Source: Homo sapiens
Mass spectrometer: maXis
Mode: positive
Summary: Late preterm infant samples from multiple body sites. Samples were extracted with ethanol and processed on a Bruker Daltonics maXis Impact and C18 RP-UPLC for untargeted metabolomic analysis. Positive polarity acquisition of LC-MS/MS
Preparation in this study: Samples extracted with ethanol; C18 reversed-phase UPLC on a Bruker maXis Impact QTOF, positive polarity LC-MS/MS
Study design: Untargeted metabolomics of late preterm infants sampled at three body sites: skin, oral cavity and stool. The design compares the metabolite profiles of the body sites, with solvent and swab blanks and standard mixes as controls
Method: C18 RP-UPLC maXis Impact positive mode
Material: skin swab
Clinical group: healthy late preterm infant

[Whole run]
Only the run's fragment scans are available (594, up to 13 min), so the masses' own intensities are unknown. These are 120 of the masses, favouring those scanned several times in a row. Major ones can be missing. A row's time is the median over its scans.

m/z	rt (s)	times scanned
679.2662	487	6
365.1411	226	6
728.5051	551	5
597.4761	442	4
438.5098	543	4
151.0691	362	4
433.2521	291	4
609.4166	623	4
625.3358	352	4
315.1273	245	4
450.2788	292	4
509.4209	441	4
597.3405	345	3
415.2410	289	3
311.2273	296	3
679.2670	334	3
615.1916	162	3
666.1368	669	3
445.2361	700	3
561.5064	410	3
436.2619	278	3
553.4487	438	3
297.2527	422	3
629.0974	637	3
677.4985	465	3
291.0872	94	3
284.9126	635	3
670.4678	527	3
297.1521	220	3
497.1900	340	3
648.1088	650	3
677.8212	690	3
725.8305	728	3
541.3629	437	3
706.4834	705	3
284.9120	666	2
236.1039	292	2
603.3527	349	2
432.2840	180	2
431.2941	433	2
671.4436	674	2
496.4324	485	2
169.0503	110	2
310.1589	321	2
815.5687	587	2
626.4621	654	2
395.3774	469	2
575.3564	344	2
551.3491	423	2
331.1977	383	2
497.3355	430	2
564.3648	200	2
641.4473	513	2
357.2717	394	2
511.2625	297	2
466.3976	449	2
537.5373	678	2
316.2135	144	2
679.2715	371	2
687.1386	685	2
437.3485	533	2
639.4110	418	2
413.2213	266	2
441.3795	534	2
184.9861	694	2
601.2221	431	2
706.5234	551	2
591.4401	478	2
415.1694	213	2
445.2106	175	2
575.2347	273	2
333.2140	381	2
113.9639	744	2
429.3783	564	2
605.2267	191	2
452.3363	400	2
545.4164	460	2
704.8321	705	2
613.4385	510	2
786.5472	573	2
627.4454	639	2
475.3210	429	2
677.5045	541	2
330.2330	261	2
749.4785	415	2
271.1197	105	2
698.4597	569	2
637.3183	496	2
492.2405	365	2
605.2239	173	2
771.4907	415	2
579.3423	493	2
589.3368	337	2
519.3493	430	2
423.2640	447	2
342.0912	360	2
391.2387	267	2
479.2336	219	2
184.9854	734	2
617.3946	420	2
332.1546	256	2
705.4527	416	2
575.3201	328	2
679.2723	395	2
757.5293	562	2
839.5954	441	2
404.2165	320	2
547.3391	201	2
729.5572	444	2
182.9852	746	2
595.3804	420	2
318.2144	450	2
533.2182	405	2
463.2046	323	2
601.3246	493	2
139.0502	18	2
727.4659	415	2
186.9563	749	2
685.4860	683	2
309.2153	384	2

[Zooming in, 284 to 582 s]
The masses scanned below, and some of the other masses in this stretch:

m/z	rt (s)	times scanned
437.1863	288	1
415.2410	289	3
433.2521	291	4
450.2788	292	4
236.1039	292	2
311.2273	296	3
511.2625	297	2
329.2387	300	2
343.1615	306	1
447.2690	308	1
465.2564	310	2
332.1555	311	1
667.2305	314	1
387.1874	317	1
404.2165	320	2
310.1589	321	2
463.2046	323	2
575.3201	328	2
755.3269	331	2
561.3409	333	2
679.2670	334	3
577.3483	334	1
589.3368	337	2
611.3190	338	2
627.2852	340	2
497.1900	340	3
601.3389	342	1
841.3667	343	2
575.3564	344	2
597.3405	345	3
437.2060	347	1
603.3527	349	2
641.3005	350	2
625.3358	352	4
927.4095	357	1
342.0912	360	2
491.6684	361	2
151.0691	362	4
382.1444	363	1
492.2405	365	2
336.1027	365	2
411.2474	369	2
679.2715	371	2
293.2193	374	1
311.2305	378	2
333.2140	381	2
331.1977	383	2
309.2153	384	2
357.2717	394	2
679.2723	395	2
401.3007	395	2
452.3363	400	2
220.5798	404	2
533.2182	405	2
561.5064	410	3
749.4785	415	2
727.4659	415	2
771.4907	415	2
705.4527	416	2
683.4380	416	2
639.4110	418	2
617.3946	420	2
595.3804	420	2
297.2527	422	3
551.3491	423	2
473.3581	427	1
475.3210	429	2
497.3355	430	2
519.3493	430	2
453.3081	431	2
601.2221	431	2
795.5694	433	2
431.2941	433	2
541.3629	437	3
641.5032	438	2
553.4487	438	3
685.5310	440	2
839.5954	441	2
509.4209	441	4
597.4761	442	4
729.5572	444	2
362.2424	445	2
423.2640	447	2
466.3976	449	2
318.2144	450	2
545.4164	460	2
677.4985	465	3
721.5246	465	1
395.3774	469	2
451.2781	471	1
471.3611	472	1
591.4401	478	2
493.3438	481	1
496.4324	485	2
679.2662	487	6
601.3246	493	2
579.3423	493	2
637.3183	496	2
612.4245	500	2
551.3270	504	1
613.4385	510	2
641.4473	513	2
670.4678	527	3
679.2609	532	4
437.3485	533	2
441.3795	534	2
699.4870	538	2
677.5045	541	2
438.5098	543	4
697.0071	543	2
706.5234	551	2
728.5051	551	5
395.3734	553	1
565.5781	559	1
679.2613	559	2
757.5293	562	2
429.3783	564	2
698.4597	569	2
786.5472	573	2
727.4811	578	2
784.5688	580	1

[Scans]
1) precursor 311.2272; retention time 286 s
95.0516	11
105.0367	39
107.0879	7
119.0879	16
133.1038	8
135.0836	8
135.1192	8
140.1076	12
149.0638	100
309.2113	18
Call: Unknown.

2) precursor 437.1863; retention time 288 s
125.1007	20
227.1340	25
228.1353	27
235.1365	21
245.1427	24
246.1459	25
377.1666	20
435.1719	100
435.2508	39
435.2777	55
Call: Mass differences fit C2H4O2 to 377.1666.

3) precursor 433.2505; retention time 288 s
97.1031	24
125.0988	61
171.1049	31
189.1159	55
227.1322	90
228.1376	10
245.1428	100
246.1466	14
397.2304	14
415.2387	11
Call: Mass differences fit H2O to 415.2387, 2 H2O to 397.2304. Fragments with one fitting formula: 97.1031 C7H13+.

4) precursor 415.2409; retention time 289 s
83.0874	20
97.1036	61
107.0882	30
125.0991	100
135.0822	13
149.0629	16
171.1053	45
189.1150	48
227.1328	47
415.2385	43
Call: Fragments with one fitting formula: 83.0874 C6H11+.

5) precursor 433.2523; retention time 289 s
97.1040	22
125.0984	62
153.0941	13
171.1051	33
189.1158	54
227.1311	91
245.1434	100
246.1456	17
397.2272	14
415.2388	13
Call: Mass differences fit H2O to 415.2388.

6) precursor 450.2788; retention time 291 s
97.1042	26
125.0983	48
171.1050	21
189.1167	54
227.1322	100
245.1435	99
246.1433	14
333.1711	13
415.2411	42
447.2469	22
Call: Mass differences fit H2O + NH3 to 415.2411. Ranked ion formulas (unconfirmed): C24H40N3O3S+, score 0.34.

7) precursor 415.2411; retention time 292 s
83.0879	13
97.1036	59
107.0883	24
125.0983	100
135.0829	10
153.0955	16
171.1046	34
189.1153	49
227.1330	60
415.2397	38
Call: Unassigned.

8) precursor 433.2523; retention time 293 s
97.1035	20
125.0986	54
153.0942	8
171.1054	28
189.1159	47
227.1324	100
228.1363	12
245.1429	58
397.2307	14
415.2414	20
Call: Mass differences fit H2O to 415.2414, 2 H2O to 397.2307.

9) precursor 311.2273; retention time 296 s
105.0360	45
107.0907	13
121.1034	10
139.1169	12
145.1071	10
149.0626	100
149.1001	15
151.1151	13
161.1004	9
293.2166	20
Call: Mass differences fit H2O to 293.2166.

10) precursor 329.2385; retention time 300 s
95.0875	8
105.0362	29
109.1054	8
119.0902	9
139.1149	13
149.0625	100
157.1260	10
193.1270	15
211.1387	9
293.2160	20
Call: Mass differences fit 2 H2O to 293.2160. Fragments with one fitting formula: 95.0875 C7H11+.

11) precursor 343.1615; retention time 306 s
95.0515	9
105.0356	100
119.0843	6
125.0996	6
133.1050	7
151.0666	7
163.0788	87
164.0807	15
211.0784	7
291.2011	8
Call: Best ion formula, uncertain: C20H24ClN2O+. This scan alone may not settle the call. Some main peaks are unassigned, so the spectrum may be mixed.

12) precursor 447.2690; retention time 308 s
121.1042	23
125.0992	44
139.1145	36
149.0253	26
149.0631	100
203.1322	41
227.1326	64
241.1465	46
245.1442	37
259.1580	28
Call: No annotation.

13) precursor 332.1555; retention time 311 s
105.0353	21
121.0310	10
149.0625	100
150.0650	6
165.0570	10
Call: Not annotated.

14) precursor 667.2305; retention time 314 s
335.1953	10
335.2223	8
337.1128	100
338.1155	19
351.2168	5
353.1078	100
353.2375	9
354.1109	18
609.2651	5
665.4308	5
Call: Ranked ion formulas (unconfirmed): C25H39N4O17+, score 0.16.

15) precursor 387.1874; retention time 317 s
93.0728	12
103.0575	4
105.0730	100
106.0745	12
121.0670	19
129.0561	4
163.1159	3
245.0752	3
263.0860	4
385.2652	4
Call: Best ion formula, uncertain: C19H28N2NaO5+. Another ion of the same compound would help confirm this. Some main peaks are unassigned, so the spectrum may be mixed.

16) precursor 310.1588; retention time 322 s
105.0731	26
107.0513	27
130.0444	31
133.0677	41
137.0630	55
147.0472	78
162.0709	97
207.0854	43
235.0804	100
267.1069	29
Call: Ranked ion formulas (unconfirmed): C15H24N3O2S+, score 0.25.

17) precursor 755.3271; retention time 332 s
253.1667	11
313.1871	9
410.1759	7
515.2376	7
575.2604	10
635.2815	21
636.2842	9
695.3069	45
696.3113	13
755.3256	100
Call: Mass differences fit C2H4O2 to 695.3069, C6H12O6 to 575.2604.

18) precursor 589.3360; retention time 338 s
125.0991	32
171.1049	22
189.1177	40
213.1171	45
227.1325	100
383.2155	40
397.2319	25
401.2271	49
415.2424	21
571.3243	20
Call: Mass differences fit H2O to 571.3243.

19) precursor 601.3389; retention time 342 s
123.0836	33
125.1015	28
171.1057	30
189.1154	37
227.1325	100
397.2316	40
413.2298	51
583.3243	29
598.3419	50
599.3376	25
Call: Mass differences fit H2O to 583.3243.

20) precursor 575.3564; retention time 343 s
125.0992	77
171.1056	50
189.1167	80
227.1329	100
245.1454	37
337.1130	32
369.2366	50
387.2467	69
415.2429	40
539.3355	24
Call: Mass differences fit 2 H2O to 539.3355.

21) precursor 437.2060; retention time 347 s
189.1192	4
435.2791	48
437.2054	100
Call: Ion formula C23H30N2NaO5+; adduct and structure open. Another ion of the same compound would help confirm this.

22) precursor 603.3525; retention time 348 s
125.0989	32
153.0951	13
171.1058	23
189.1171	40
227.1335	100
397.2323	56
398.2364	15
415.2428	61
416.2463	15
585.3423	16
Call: Mass differences fit H2O to 585.3423.

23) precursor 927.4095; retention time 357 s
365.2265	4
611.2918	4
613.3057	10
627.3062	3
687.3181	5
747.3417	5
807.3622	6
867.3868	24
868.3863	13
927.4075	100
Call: Mass differences fit C2H4O2 to 867.3868, C6H12O6 to 747.3417.

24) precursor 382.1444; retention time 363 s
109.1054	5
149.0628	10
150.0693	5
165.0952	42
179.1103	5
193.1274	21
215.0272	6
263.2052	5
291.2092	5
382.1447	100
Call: Ranked ion formulas (unconfirmed): C17H24N3O5S+, score 0.24.

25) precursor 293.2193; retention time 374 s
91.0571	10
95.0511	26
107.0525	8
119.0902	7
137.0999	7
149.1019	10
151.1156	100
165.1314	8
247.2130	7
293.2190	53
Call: Not annotated.

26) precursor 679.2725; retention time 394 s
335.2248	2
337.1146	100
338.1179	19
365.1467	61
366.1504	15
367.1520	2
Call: Ranked ion formulas (unconfirmed): C37H43O12+, score 0.15.

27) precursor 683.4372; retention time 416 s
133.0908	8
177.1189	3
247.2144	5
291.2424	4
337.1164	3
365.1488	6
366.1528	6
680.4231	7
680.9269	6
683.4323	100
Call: Best ion formula, uncertain: C35H64NaO11+. This scan alone may not settle the call.

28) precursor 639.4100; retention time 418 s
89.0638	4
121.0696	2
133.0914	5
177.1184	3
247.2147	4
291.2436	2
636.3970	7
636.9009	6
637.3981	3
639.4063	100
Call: Best ion formula, uncertain: C33H60NaO10+. This scan alone may not settle the call.

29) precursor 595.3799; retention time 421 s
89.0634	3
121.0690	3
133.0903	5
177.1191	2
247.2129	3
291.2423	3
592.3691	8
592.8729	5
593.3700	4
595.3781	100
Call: Best ion formula, uncertain: C31H56NaO9+. This scan alone may not settle the call.

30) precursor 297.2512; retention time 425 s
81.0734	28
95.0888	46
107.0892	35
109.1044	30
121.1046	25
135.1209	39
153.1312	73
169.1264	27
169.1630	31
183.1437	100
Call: Unknown.

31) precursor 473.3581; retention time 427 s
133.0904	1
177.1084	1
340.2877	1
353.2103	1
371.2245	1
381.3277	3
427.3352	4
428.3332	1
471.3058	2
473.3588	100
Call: Best ion formula, uncertain: C30H49O4+. This scan alone may not settle the call.

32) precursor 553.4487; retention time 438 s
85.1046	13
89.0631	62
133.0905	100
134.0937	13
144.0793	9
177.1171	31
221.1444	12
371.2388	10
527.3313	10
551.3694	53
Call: Best ion formula, uncertain: C28H61N2O8+. Another ion of the same compound would help confirm this.

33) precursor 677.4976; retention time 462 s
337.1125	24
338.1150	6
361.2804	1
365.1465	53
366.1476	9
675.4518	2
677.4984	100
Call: Best ion formula, uncertain: C40H69O8+. Another ion of the same compound would help confirm this.

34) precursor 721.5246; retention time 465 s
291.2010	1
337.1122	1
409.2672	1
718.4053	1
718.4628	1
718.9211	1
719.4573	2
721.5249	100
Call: Best ion formula, uncertain: C40H74NaO9+. Another ion of the same compound would help confirm this.

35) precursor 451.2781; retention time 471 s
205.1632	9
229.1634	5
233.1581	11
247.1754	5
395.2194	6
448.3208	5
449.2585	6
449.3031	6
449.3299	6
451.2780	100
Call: Best ion formula, uncertain: C27H40NaO4+. Another ion of the same compound would help confirm this.

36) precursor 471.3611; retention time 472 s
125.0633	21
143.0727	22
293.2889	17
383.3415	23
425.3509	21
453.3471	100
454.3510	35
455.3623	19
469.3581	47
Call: Best ion formula, uncertain: C29H47N2O3+. This scan alone may not settle the call. Estimated probability 0.82.
Assigned peaks:
- 383.3415 C26H43N2+ (loss of C3H4O3)
- 425.3509 C28H45N2O+ (loss of CH2O2)
- 453.3471 C29H45N2O2+ (loss of H2O)

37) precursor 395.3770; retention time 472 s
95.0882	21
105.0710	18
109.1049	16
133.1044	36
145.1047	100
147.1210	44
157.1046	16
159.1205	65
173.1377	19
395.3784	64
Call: No confident match or formula.

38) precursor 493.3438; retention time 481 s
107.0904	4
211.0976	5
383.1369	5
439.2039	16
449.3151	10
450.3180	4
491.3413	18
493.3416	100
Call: Best ion formula, uncertain: C29H46N2NaO3+. Another ion of the same compound would help confirm this.

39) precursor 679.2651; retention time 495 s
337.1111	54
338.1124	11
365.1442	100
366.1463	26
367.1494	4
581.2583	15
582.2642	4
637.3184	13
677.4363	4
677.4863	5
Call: Ranked ion formulas (unconfirmed): C33H43O15+, score 0.20.

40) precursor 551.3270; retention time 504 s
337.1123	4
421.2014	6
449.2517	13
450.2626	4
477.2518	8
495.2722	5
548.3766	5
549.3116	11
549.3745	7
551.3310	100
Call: Best ion formula, uncertain: C33H44FN2O4+. This scan alone may not settle the call. Estimated probability 0.73.
Assigned peaks:
- 449.2517 C29H34FO3+
- 477.2518 C29H34FN2O3+ (loss of C4H10O)
- 551.3310 precursor
Structure candidates for C33H43FN2O4 [M+H]+, most likely first:
- Cc1nc2c(cc(C3CCC(C)(C)CC3)n2C)c(-c2cc(F)c3c(c2C)CCCO3)c1C(OC(C)(C)C)C(=O)O 0.27
- none of these 0.73

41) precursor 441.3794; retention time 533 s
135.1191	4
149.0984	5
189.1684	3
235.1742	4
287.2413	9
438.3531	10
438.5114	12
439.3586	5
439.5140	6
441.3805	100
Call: Not annotated.

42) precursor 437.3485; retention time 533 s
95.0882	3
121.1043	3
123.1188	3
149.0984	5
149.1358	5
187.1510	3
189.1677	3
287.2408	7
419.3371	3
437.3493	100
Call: Mass differences fit H2O to 419.3371. Fragments with one fitting formula: 123.1188 C9H15+.

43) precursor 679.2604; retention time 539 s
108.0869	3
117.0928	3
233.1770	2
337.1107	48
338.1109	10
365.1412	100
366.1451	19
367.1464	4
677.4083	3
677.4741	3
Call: Ranked ion formulas (unconfirmed): C33H43O15+, score 0.43.

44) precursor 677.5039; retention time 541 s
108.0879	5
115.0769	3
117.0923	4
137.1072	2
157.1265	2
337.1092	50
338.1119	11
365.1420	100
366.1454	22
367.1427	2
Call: Best ion formula, uncertain: C37H70N2NaO7+. This scan alone may not settle the call.

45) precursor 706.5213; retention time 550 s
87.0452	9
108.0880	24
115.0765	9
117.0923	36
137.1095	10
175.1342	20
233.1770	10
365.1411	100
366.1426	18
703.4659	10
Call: Best ion formula, uncertain: C41H73NO6P+. Another ion of the same compound would help confirm this.

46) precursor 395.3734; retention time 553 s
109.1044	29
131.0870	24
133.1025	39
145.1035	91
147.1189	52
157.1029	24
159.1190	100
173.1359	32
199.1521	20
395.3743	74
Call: Unassigned.

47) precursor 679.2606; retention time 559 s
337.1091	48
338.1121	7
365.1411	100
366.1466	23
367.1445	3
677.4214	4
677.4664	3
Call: Ranked ion formulas (unconfirmed): C33H43O15+, score 0.38.

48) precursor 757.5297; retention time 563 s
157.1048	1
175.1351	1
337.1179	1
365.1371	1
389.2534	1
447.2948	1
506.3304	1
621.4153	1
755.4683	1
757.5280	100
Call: Best ion formula, uncertain: C42H75N2NaO6P+. Another ion of the same compound would help confirm this. Estimated probability 0.86.

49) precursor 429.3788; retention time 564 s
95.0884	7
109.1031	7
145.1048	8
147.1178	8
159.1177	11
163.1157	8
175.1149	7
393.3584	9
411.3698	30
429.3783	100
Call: Ion formula C29H49O2+; adduct and structure open. This scan alone may not settle the call.

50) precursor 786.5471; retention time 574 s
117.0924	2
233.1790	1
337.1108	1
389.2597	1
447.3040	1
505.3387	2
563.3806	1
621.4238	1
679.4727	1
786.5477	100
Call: Best ion formula, uncertain: C44H78NNaO7P+. Another ion of the same compound would help confirm this. Estimated probability 0.70.
Assigned peaks:
- 117.0924 C6H13O2+
- 786.5477 precursor

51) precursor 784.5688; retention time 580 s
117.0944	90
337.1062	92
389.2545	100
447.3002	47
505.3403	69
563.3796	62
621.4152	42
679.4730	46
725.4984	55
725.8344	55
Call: Best ion formula, uncertain: C44H83NO6PS+. This scan alone may not settle the call.

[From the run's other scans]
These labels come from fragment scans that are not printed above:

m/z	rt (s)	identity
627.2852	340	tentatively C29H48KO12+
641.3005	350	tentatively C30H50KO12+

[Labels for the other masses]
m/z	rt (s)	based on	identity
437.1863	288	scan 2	unlabelled
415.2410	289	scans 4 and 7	unlabelled
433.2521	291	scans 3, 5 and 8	unlabelled
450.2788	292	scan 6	unlabelled
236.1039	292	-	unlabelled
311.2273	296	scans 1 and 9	unlabelled
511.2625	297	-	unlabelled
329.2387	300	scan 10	unlabelled
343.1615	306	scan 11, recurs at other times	tentatively C20H24ClN2O+ (the spectrum may be mixed) (perhaps background, or a peak's tail)
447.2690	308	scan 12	unlabelled
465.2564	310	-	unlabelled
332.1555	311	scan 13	unlabelled
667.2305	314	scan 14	unlabelled
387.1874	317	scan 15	tentatively C19H28N2NaO5+ (the spectrum may be mixed)
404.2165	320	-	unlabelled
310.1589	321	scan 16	unlabelled
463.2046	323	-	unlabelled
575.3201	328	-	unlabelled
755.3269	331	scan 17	unlabelled
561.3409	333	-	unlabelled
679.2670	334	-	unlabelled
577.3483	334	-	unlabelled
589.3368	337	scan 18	unlabelled
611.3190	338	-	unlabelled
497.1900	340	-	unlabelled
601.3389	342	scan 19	unlabelled
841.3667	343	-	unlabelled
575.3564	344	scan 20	unlabelled
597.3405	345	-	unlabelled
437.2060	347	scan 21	probably C23H30N2NaO5+
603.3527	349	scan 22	unlabelled
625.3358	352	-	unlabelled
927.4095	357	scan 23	unlabelled
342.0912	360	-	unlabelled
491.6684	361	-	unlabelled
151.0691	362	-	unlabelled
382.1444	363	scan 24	unlabelled
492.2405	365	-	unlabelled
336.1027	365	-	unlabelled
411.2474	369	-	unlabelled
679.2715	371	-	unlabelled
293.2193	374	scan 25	unlabelled
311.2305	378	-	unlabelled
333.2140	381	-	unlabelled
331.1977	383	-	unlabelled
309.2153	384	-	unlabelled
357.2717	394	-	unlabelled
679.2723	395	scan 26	unlabelled
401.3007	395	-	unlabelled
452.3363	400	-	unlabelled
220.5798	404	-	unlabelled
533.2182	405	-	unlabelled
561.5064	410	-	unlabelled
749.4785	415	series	likely an ethoxylated polymer, in a series 44.026 Da apart in neutral mass
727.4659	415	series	likely an ethoxylated polymer, in a series 44.026 Da apart in neutral mass
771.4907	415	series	likely an ethoxylated polymer, in a series 44.026 Da apart in neutral mass
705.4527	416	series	likely an ethoxylated polymer, in a series 44.026 Da apart in neutral mass
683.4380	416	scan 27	tentatively C35H64NaO11+, in a PEG-type series, so probably a contaminant
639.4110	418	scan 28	tentatively C33H60NaO10+, in a PEG-type series, so probably a contaminant
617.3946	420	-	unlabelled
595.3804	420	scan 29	tentatively C31H56NaO9+, in a PEG-type series, so probably a contaminant
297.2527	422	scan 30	unlabelled
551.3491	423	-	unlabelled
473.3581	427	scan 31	tentatively C30H49O4+
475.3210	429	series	likely an ethoxylated polymer, in a series 44.026 Da apart in neutral mass
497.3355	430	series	likely an ethoxylated polymer, in a series 44.026 Da apart in neutral mass
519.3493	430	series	likely an ethoxylated polymer, in a series 44.026 Da apart in neutral mass
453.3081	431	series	likely an ethoxylated polymer, in a series 44.026 Da apart in neutral mass
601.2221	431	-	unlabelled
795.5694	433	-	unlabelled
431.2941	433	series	likely an ethoxylated polymer, in a series 44.026 Da apart in neutral mass
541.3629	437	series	likely an ethoxylated polymer, in a series 44.026 Da apart in neutral mass
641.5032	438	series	likely an ethoxylated polymer, in a series 44.026 Da apart in neutral mass
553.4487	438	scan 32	tentatively C28H61N2O8+
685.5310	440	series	likely an ethoxylated polymer, in a series 44.026 Da apart in neutral mass
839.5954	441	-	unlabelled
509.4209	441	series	likely an ethoxylated polymer, in a series 44.026 Da apart in neutral mass
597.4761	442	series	likely an ethoxylated polymer, in a series 44.026 Da apart in neutral mass
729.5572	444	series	likely an ethoxylated polymer, in a series 44.026 Da apart in neutral mass
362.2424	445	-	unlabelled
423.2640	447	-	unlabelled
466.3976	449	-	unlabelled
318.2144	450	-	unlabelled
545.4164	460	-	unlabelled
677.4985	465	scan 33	tentatively C40H69O8+
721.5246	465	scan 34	tentatively C40H74NaO9+
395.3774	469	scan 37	unlabelled
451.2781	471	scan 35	tentatively C27H40NaO4+
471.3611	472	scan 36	tentatively C29H47N2O3+
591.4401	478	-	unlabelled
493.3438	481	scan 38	tentatively C29H46N2NaO3+
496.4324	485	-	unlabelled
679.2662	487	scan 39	unlabelled
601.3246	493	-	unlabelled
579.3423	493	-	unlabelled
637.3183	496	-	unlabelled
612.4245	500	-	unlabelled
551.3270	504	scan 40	tentatively C33H44FN2O4+
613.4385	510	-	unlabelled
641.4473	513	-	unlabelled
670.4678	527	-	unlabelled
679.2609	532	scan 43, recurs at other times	unlabelled (perhaps background, or a peak's tail)
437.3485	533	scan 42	unlabelled
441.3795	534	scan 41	unlabelled
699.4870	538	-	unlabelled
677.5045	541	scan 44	tentatively C37H70N2NaO7+
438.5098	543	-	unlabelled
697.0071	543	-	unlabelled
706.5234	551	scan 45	tentatively C41H73NO6P+
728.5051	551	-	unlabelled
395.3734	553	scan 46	unlabelled
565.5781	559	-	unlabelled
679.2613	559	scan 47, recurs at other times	unlabelled (perhaps background, or a peak's tail)
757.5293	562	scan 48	tentatively C42H75N2NaO6P+
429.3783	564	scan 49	probably C29H49O2+
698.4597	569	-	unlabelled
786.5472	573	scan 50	tentatively C44H78NNaO7P+
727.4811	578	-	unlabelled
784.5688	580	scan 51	tentatively C44H83NO6PS+